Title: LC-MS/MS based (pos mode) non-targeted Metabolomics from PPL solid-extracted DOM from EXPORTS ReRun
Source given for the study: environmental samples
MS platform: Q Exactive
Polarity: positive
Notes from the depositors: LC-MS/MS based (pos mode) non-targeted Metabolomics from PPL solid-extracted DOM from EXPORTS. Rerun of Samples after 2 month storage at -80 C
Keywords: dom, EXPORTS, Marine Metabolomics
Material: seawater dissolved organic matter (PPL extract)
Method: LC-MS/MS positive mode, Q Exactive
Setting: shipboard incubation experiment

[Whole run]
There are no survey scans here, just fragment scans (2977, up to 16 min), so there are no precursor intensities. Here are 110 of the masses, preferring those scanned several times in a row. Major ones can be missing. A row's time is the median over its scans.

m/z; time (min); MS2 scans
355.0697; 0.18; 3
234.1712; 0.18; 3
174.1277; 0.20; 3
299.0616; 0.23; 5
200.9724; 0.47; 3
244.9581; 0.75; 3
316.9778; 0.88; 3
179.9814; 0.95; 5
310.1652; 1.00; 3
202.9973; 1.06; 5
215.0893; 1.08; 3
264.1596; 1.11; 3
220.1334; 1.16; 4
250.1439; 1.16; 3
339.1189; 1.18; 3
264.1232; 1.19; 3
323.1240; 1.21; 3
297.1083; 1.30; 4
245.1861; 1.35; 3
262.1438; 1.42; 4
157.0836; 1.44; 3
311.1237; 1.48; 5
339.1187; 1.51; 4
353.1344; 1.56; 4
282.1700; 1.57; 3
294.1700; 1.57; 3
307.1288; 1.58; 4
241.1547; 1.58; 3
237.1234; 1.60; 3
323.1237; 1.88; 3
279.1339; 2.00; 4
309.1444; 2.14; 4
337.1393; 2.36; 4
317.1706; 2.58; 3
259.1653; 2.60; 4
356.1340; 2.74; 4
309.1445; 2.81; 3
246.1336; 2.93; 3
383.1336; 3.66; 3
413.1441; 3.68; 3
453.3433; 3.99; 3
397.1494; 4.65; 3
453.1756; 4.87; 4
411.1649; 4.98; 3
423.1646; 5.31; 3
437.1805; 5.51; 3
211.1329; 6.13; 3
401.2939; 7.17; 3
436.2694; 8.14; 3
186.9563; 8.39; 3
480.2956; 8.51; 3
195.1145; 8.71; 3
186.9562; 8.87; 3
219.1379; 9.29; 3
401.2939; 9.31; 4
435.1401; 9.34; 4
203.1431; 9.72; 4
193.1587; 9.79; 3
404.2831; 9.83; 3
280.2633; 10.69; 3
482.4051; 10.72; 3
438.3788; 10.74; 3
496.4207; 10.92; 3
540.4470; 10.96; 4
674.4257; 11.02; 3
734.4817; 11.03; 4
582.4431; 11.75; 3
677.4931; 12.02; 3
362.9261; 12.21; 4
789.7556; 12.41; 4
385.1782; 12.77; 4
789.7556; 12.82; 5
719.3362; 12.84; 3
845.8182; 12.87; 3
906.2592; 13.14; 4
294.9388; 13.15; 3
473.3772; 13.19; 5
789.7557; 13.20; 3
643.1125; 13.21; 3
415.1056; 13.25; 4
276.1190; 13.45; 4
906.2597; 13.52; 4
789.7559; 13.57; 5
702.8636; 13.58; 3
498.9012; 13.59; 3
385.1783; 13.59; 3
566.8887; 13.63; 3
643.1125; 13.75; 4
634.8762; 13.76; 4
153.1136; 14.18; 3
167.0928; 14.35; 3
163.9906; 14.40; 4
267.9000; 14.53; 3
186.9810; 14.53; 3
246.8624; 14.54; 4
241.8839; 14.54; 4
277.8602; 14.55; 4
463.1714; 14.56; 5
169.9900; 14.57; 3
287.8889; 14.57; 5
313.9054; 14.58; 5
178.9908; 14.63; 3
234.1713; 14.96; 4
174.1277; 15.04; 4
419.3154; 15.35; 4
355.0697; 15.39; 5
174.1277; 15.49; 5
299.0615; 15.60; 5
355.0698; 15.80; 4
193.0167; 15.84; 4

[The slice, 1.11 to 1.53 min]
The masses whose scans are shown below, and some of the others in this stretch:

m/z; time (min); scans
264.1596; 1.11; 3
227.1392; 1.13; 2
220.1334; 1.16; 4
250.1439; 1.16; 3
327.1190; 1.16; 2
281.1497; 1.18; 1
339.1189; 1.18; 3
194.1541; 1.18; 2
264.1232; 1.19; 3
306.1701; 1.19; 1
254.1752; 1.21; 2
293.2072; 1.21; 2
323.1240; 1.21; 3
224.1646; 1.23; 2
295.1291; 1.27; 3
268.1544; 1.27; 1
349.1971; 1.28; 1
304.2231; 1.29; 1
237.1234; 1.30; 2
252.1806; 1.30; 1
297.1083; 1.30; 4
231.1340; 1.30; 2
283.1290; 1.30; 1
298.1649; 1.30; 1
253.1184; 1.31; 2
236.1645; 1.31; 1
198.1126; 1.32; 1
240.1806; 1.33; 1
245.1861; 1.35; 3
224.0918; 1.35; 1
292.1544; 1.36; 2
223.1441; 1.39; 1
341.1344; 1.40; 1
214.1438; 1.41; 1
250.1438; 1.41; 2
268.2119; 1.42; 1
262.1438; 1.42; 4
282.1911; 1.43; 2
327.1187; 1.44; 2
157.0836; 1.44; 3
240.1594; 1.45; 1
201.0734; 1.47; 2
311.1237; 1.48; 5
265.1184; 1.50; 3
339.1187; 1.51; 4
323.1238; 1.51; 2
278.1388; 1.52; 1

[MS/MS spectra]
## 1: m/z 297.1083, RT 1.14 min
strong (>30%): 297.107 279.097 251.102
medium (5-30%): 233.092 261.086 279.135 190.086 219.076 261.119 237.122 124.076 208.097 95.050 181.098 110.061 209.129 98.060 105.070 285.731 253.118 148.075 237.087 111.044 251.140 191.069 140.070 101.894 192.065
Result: C13H17N2O6+; most likely C13H16N2O6 as [M+H]+. No structure assigned.
Peaks:
95.050 C6H7O+
98.060 C5H8NO+
105.070 C8H9+
110.061 C6H8NO+
111.044 C6H7O2+
124.076 C7H10NO+
140.070 C7H10NO2+
181.098 C9H13N2O2+
190.086 C11H12NO2+
192.065 C10H10NO3+
208.097 C11H14NO3+ (loss of C2H3NO3)
209.129 C11H17N2O2+ (loss of C2O4)
219.076 C11H11N2O3+ (loss of C2H6O3)
233.092 C12H13N2O3+ (loss of CH2O2 + H2O)
237.087 C11H13N2O4+ (loss of C2H4O2)
253.118 C12H17N2O4+ (loss of CO2)
279.097 C13H15N2O5+ (loss of H2O)
297.107 precursor

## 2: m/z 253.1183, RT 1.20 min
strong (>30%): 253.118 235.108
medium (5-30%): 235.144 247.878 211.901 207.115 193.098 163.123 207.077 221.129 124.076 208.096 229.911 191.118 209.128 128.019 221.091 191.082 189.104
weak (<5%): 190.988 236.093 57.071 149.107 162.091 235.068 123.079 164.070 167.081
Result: C12H17N2O4+; most likely C12H16N2O4 as [M+H]+. No structure assigned.
Ranked candidates for C12H16N2O4 [M+H]+:
3-ethyl-2,5-pyrazinedipropanoic acid, CCc1nc(CCC(=O)O)cnc1CCC(=O)O 0.16
not listed 0.84
Peaks:
57.071 C4H9+
124.076 C7H10NO+
149.107 C9H13N2+
163.123 C10H15N2+ (loss of C2H2O4)
164.070 C9H10NO2+ (loss of C3H7NO2)
167.081 C8H11N2O2+ (loss of C4H6O2)
189.104 C11H13N2O+ (loss of CH2O2 + H2O)
191.082 C10H11N2O2+ (loss of C2H6O2)
191.118 C11H15N2O+ (loss of CH2O3)
193.098 C10H13N2O2+ (loss of C2H4O2)
207.077 C10H11N2O3+ (loss of C2H6O)
209.128 C11H17N2O2+ (loss of CO2)
235.108 C12H15N2O3+ (loss of H2O)
236.093 C12H14NO4+ (loss of NH3)
253.118 precursor

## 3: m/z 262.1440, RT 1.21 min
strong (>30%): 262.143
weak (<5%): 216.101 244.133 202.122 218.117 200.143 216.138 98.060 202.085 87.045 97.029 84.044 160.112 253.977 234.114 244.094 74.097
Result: The ion is C15H20NO3+.
Peaks:
74.097 C4H12N+
84.044 C4H6NO+
87.045 C4H7O2+
97.029 C5H5O2+
98.060 C5H8NO+
160.112 C11H14N+
216.101 C13H14NO2+ (loss of C2H6O)
216.138 C14H18NO+ (loss of CH2O2)
218.117 C13H16NO2+ (loss of C2H4O)
234.114 C13H16NO3+ (loss of C2H4)
244.133 C15H18NO2+ (loss of H2O)
262.143 precursor

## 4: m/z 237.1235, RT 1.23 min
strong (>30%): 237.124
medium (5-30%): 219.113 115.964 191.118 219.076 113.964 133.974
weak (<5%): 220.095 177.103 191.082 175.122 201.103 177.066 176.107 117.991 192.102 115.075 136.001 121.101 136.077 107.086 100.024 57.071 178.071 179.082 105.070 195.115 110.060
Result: The ion is C12H17N2O3+.
Peaks:
57.071 C4H9+
105.070 C8H9+
107.086 C8H11+
110.060 C6H8NO+
115.075 C6H11O2+
121.101 C9H13+
136.077 C8H10NO+
176.107 C11H14NO+ (loss of CH3NO2)
177.066 C9H9N2O2+ (loss of C3H8O)
177.103 C10H13N2O+ (loss of C2H4O2)
179.082 C9H11N2O2+ (loss of C3H6O)
191.082 C10H11N2O2+ (loss of C2H6O)
191.118 C11H15N2O+ (loss of CH2O2)
192.102 C11H14NO2+ (loss of CH3NO)
201.103 C12H13N2O+ (loss of 2 H2O)
219.113 C12H15N2O2+ (loss of H2O)
237.124 precursor

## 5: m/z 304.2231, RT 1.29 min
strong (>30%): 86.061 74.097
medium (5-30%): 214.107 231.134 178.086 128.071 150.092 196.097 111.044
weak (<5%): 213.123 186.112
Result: Candidate ion formulas, none certain: C14H30N3O4+, score 0.66. If right, neutral C14H29N3O4, [M+H]+. Assuming C14H30N3O4+: assigned ions: 231.134 C10H19N2O4+, 186.112 C9H16NO3+, 150.092 C9H12NO+, 128.071 C6H10NO2+, 111.044 C6H7O2+, 86.061 C4H8NO+, 74.097 C4H12N+. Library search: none.

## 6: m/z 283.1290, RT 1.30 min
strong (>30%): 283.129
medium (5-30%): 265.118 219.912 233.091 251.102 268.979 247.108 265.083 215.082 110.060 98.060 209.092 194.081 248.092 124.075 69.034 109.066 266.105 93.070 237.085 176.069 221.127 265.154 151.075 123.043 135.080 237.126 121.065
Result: C13H19N2O5+; most likely C13H18N2O5 as [M+H]+. No structure assigned.
Peaks:
69.034 C4H5O+
93.070 C7H9+
98.060 C5H8NO+
109.066 C7H9O+
110.060 C6H8NO+
121.065 C8H9O+
124.075 C7H10NO+
135.080 C9H11O+
151.075 C9H11O2+
194.081 C10H12NO3+ (loss of C3H7NO2)
209.092 C10H13N2O3+ (loss of C3H6O2)
215.082 C12H11N2O2+
247.108 C13H15N2O3+ (loss of 2 H2O)
248.092 C13H14NO4+ (loss of H2O + NH3)
265.118 C13H17N2O4+ (loss of H2O)
283.129 precursor

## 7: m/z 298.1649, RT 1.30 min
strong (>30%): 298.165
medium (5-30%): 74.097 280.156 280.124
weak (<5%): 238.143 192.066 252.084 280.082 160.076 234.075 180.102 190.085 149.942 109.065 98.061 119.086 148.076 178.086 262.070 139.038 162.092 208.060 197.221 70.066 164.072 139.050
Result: Ion formula probably C15H24NO5+.
Peaks:
70.066 C4H8N+
74.097 C4H12N+
98.061 C5H8NO+
109.065 C7H9O+
119.086 C9H11+
148.076 C9H10NO+
160.076 C10H10NO+
162.092 C10H12NO+
164.072 C9H10NO2+
178.086 C10H12NO2+
180.102 C10H14NO2+
280.156 C15H22NO4+ (loss of H2O)
298.165 precursor

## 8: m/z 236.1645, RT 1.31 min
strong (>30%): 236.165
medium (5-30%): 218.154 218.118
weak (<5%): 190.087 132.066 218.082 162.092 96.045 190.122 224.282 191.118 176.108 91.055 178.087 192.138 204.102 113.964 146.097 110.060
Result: Ion formula probably C14H22NO2+. This scan alone may not settle the call.

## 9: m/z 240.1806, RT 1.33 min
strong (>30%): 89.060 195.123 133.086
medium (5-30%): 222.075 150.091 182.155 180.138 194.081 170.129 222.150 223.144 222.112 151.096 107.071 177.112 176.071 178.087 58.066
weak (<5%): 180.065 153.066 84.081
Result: Ion formula probably C10H26NO5+.
Ranked candidates for C10H22O5 [M+NH4]+:
3,6,9,12-Tetraoxatetradecan-1-ol, CCOCCOCCOCCOCCO 0.23
not listed 0.77
Peaks:
89.060 C4H9O2+
107.071 C4H11O3+
177.112 C8H17O4+
195.123 C8H19O5+ (loss of C2H7N)

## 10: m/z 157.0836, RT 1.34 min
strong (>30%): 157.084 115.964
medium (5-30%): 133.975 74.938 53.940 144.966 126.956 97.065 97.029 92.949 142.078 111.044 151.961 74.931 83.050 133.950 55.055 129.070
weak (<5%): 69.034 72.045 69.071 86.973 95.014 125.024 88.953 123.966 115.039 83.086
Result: Fragments with one fitting formula: 111.044 C6H7O2+, 97.029 C5H5O2+. No formula scored well. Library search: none.

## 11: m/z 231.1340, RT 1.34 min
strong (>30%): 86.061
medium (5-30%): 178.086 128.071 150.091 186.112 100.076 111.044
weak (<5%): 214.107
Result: The ion is C10H19N2O4+. Likely class: Carboxylic acids and derivatives.
Peaks:
86.061 C4H8NO+
100.076 C5H10NO+
111.044 C6H7O2+
128.071 C6H10NO2+
150.091 C9H12NO+
178.086 C10H12NO2+ (loss of 2 H2O + NH3)
186.112 C9H16NO3+ (loss of CH3NO)
214.107 C10H16NO4+ (loss of NH3)

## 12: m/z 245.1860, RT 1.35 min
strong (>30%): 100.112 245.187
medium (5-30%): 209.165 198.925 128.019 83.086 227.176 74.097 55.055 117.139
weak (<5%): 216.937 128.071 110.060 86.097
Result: C12H25N2O3+; most likely C12H24N2O3 as [M+H]+. No structure assigned.
Ranked candidates for C12H24N2O3 [M+H]+:
6-(6-aminohexylamino)-6-oxohexanoic acid, NCCCCCCNC(=O)CCCCC(=O)O (in silico) 0.19
not listed 0.81
Peaks:
55.055 C4H7+
74.097 C4H12N+
83.086 C6H11+
86.097 C5H12N+
100.112 C6H14N+
110.060 C6H8NO+
117.139 C6H17N2+
128.071 C6H10NO2+
209.165 C12H21N2O+ (loss of 2 H2O)
227.176 C12H23N2O2+ (loss of H2O)
245.187 precursor

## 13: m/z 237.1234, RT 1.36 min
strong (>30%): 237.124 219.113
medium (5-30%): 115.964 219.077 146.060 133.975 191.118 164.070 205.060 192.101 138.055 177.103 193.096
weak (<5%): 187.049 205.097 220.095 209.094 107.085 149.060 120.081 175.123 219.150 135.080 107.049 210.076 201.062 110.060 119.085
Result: The ion is C12H17N2O3+.
Peaks:
107.049 C7H7O+
107.085 C8H11+
110.060 C6H8NO+
119.085 C9H11+
120.081 C8H10N+
135.080 C9H11O+
138.055 C7H8NO2+ (loss of C5H9NO)
146.060 C9H8NO+ (loss of C3H9NO2)
149.060 C9H9O2+ (loss of C3H8N2O)
164.070 C9H10NO2+ (loss of C3H7NO)
175.123 C11H15N2+ (loss of CH2O3)
177.103 C10H13N2O+ (loss of C2H4O2)
191.118 C11H15N2O+ (loss of CH2O2)
192.101 C11H14NO2+ (loss of CH3NO)
205.097 C11H13N2O2+ (loss of CH4O)
219.113 C12H15N2O2+ (loss of H2O)
237.124 precursor

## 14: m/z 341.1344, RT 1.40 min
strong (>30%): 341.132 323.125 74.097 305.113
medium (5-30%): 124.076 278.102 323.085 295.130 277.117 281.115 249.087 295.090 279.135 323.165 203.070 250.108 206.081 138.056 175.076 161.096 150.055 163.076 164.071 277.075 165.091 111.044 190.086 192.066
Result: Precursor loses H2O to 323.125, CH2O2 to 295.130, C2H4O2 to 281.115, C8H13NO5 to 138.056. Fragments with one fitting formula: 161.096 C11H13O+, 138.056 C7H8NO2+, 124.076 C7H10NO+, 111.044 C6H7O2+. No formula scored well. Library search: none.

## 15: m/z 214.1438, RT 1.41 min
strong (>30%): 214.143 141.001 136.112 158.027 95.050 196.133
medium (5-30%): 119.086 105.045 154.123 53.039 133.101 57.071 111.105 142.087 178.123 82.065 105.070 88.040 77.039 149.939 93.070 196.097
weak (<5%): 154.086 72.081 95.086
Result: C11H20NO3+; most likely C11H19NO3 as [M+H]+. No structure assigned.
Peaks:
53.039 C4H5+
57.071 C4H9+
72.081 C4H10N+
77.039 C6H5+
82.065 C5H8N+
88.040 C3H6NO2+
93.070 C7H9+
95.050 C6H7O+
95.086 C7H11+
105.070 C8H9+
119.086 C9H11+
133.101 C10H13+
136.112 C9H14N+ (loss of C2H6O3)
142.087 C7H12NO2+ (loss of C4H8O)
154.086 C8H12NO2+ (loss of C3H8O)
154.123 C9H16NO+ (loss of C2H4O2)
178.123 C11H16NO+ (loss of 2 H2O)
196.133 C11H18NO2+ (loss of H2O)
214.143 precursor

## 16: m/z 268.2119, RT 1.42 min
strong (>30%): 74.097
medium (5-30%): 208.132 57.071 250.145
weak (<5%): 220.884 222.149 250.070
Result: Ion formula probably C12H30NO5+. The call may need more than this one scan.
Peaks:
57.071 C4H9+

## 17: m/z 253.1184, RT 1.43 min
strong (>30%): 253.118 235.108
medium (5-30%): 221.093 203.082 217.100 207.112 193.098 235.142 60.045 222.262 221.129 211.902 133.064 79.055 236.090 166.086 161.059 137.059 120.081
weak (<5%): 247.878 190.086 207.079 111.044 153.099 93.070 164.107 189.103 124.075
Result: C12H17N2O4+; most likely C12H16N2O4 as [M+H]+. No structure assigned.
Peaks:
60.045 C2H6NO+
79.055 C6H7+
93.070 C7H9+
111.044 C6H7O2+
120.081 C8H10N+
124.075 C7H10NO+
133.064 C9H9O+
137.059 C8H9O2+
164.107 C10H14NO+ (loss of C2H3NO3)
166.086 C9H12NO2+ (loss of C3H5NO2)
189.103 C11H13N2O+ (loss of CH2O2 + H2O)
190.086 C11H12NO2+ (loss of CH5NO2)
193.098 C10H13N2O2+ (loss of C2H4O2)
203.082 C11H11N2O2+
221.093 C11H13N2O3+ (loss of CH4O)
235.108 C12H15N2O3+ (loss of H2O)
253.118 precursor

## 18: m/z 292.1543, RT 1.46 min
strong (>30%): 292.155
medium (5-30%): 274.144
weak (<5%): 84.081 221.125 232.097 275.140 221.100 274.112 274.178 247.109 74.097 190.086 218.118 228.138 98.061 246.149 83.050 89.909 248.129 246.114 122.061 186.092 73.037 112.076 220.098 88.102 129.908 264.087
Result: The ion is C16H22NO4+.
Peaks:
74.097 C4H12N+
83.050 C5H7O+
84.081 C5H10N+
98.061 C5H8NO+
112.076 C6H10NO+
122.061 C7H8NO+
186.092 C12H12NO+
190.086 C11H12NO2+
218.118 C13H16NO2+ (loss of C3H6O2)
220.098 C12H14NO3+ (loss of C4H8O)
228.138 C15H18NO+ (loss of CH2O2 + H2O)
232.097 C13H14NO3+ (loss of C3H8O)
246.114 C14H16NO3+ (loss of C2H6O)
246.149 C15H20NO2+ (loss of CH2O2)
248.129 C14H18NO3+ (loss of C2H4O)
274.144 C16H20NO3+ (loss of H2O)
292.155 precursor

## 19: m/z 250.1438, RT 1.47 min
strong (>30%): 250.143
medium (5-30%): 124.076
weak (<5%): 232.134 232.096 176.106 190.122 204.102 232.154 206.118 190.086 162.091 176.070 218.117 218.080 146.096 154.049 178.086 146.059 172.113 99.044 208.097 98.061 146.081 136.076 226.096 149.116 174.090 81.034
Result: The ion is C14H20NO3+.
Peaks:
81.034 C5H5O+
98.061 C5H8NO+
99.044 C5H7O2+
124.076 C7H10NO+
136.076 C8H10NO+
146.059 C9H8NO+
146.081 C6H12NO3+
146.096 C10H12N+
154.049 C7H8NO3+ (loss of C7H12)
162.091 C10H12NO+ (loss of C4H8O2)
172.113 C12H14N+ (loss of C2H6O3)
176.070 C10H10NO2+ (loss of C4H10O)
176.106 C11H14NO+ (loss of C3H6O2)
178.086 C10H12NO2+ (loss of C4H8O)
190.086 C11H12NO2+ (loss of C3H8O)
190.122 C12H16NO+ (loss of C2H4O2)
204.102 C12H14NO2+ (loss of C2H6O)
206.118 C12H16NO2+ (loss of C2H4O)
208.097 C11H14NO3+ (loss of C3H6)
218.117 C13H16NO2+ (loss of CH4O)
232.134 C14H18NO2+ (loss of H2O)
250.143 precursor

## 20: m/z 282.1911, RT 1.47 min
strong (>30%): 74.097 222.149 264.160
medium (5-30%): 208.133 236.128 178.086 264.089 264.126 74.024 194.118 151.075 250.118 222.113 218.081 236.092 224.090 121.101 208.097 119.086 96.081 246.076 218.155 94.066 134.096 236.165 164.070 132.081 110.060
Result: Ion formula probably C12H28NO6+. The call may need more than this one scan.

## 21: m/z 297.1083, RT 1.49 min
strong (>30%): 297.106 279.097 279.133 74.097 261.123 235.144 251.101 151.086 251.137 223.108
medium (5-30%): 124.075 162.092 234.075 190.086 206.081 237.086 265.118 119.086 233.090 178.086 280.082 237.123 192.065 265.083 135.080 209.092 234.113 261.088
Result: The ion is C13H17N2O6+. This scan alone may not settle the call.
Peaks:
74.097 C4H12N+
119.086 C9H11+
124.075 C7H10NO+
135.080 C9H11O+
151.086 C8H11N2O+
162.092 C10H12NO+
178.086 C10H12NO2+
190.086 C11H12NO2+
206.081 C11H12NO3+ (loss of C2H5NO3)
209.092 C10H13N2O3+ (loss of C3H4O3)
223.108 C11H15N2O3+ (loss of C2H2O3)
261.088 C13H13N2O4+ (loss of 2 H2O)
265.083 C12H13N2O5+ (loss of CH4O)
280.082 C13H14NO6+ (loss of NH3)
297.106 precursor

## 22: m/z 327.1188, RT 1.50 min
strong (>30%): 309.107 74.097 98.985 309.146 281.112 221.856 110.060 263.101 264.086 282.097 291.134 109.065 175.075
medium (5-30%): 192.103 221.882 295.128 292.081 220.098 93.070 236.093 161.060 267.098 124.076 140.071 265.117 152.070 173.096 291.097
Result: Ion formula probably C14H19N2O7+. This scan alone may not settle the call.
Ranked candidates for C14H18N2O7 [M+H]+:
Humilixanthin, O=C(O)C1=CC(=CC=NC(CCCO)C(=O)O)CC(C(=O)O)N1 0.21
not listed 0.79
Peaks:
74.097 C4H12N+
93.070 C7H9+
109.065 C7H9O+
110.060 C6H8NO+
124.076 C7H10NO+
140.071 C7H10NO2+
152.070 C8H10NO2+
161.060 C10H9O2+
173.096 C12H13O+
175.075 C11H11O2+
192.103 C11H14NO2+
220.098 C12H14NO3+
236.093 C12H14NO4+ (loss of C2H5NO3)
267.098 C12H15N2O5+ (loss of C2H4O2)

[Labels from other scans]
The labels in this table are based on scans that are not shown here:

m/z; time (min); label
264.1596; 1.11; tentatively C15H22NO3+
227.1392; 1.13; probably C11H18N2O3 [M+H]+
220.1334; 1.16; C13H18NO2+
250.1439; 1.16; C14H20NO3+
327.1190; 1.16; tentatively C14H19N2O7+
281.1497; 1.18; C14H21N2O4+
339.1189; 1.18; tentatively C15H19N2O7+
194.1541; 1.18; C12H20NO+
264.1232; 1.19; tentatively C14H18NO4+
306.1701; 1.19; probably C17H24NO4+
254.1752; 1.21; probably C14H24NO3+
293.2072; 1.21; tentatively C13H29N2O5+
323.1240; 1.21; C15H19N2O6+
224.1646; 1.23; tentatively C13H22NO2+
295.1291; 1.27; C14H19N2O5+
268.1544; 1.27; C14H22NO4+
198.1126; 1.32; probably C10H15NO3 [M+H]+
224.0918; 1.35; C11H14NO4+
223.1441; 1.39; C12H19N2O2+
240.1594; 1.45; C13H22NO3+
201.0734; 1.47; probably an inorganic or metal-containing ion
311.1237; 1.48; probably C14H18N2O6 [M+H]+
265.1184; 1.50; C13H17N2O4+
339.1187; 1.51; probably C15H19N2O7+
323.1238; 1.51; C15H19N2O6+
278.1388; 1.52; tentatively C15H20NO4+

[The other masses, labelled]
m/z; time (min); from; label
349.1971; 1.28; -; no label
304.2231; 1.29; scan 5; no label
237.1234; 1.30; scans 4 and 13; C12H17N2O3+
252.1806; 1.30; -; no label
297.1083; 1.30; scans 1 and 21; probably C13H16N2O6 [M+H]+
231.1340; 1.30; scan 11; C10H19N2O4+
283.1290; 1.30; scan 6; probably C13H18N2O5 [M+H]+
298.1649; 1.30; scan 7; tentatively C15H24NO5+
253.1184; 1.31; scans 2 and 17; probably C12H16N2O4 [M+H]+
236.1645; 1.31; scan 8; tentatively C14H22NO2+
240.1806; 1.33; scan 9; tentatively C10H26NO5+, in a PEG-type series, so probably a contaminant
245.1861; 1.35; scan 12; probably C12H24N2O3 [M+H]+
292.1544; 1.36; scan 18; C16H22NO4+
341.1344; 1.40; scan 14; no label
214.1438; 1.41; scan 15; probably C11H19NO3 [M+H]+
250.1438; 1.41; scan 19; C14H20NO3+
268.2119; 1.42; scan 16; tentatively C12H30NO5+
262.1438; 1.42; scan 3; C15H20NO3+
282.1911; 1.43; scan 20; tentatively C12H28NO6+
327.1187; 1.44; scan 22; tentatively C14H19N2O7+
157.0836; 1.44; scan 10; no label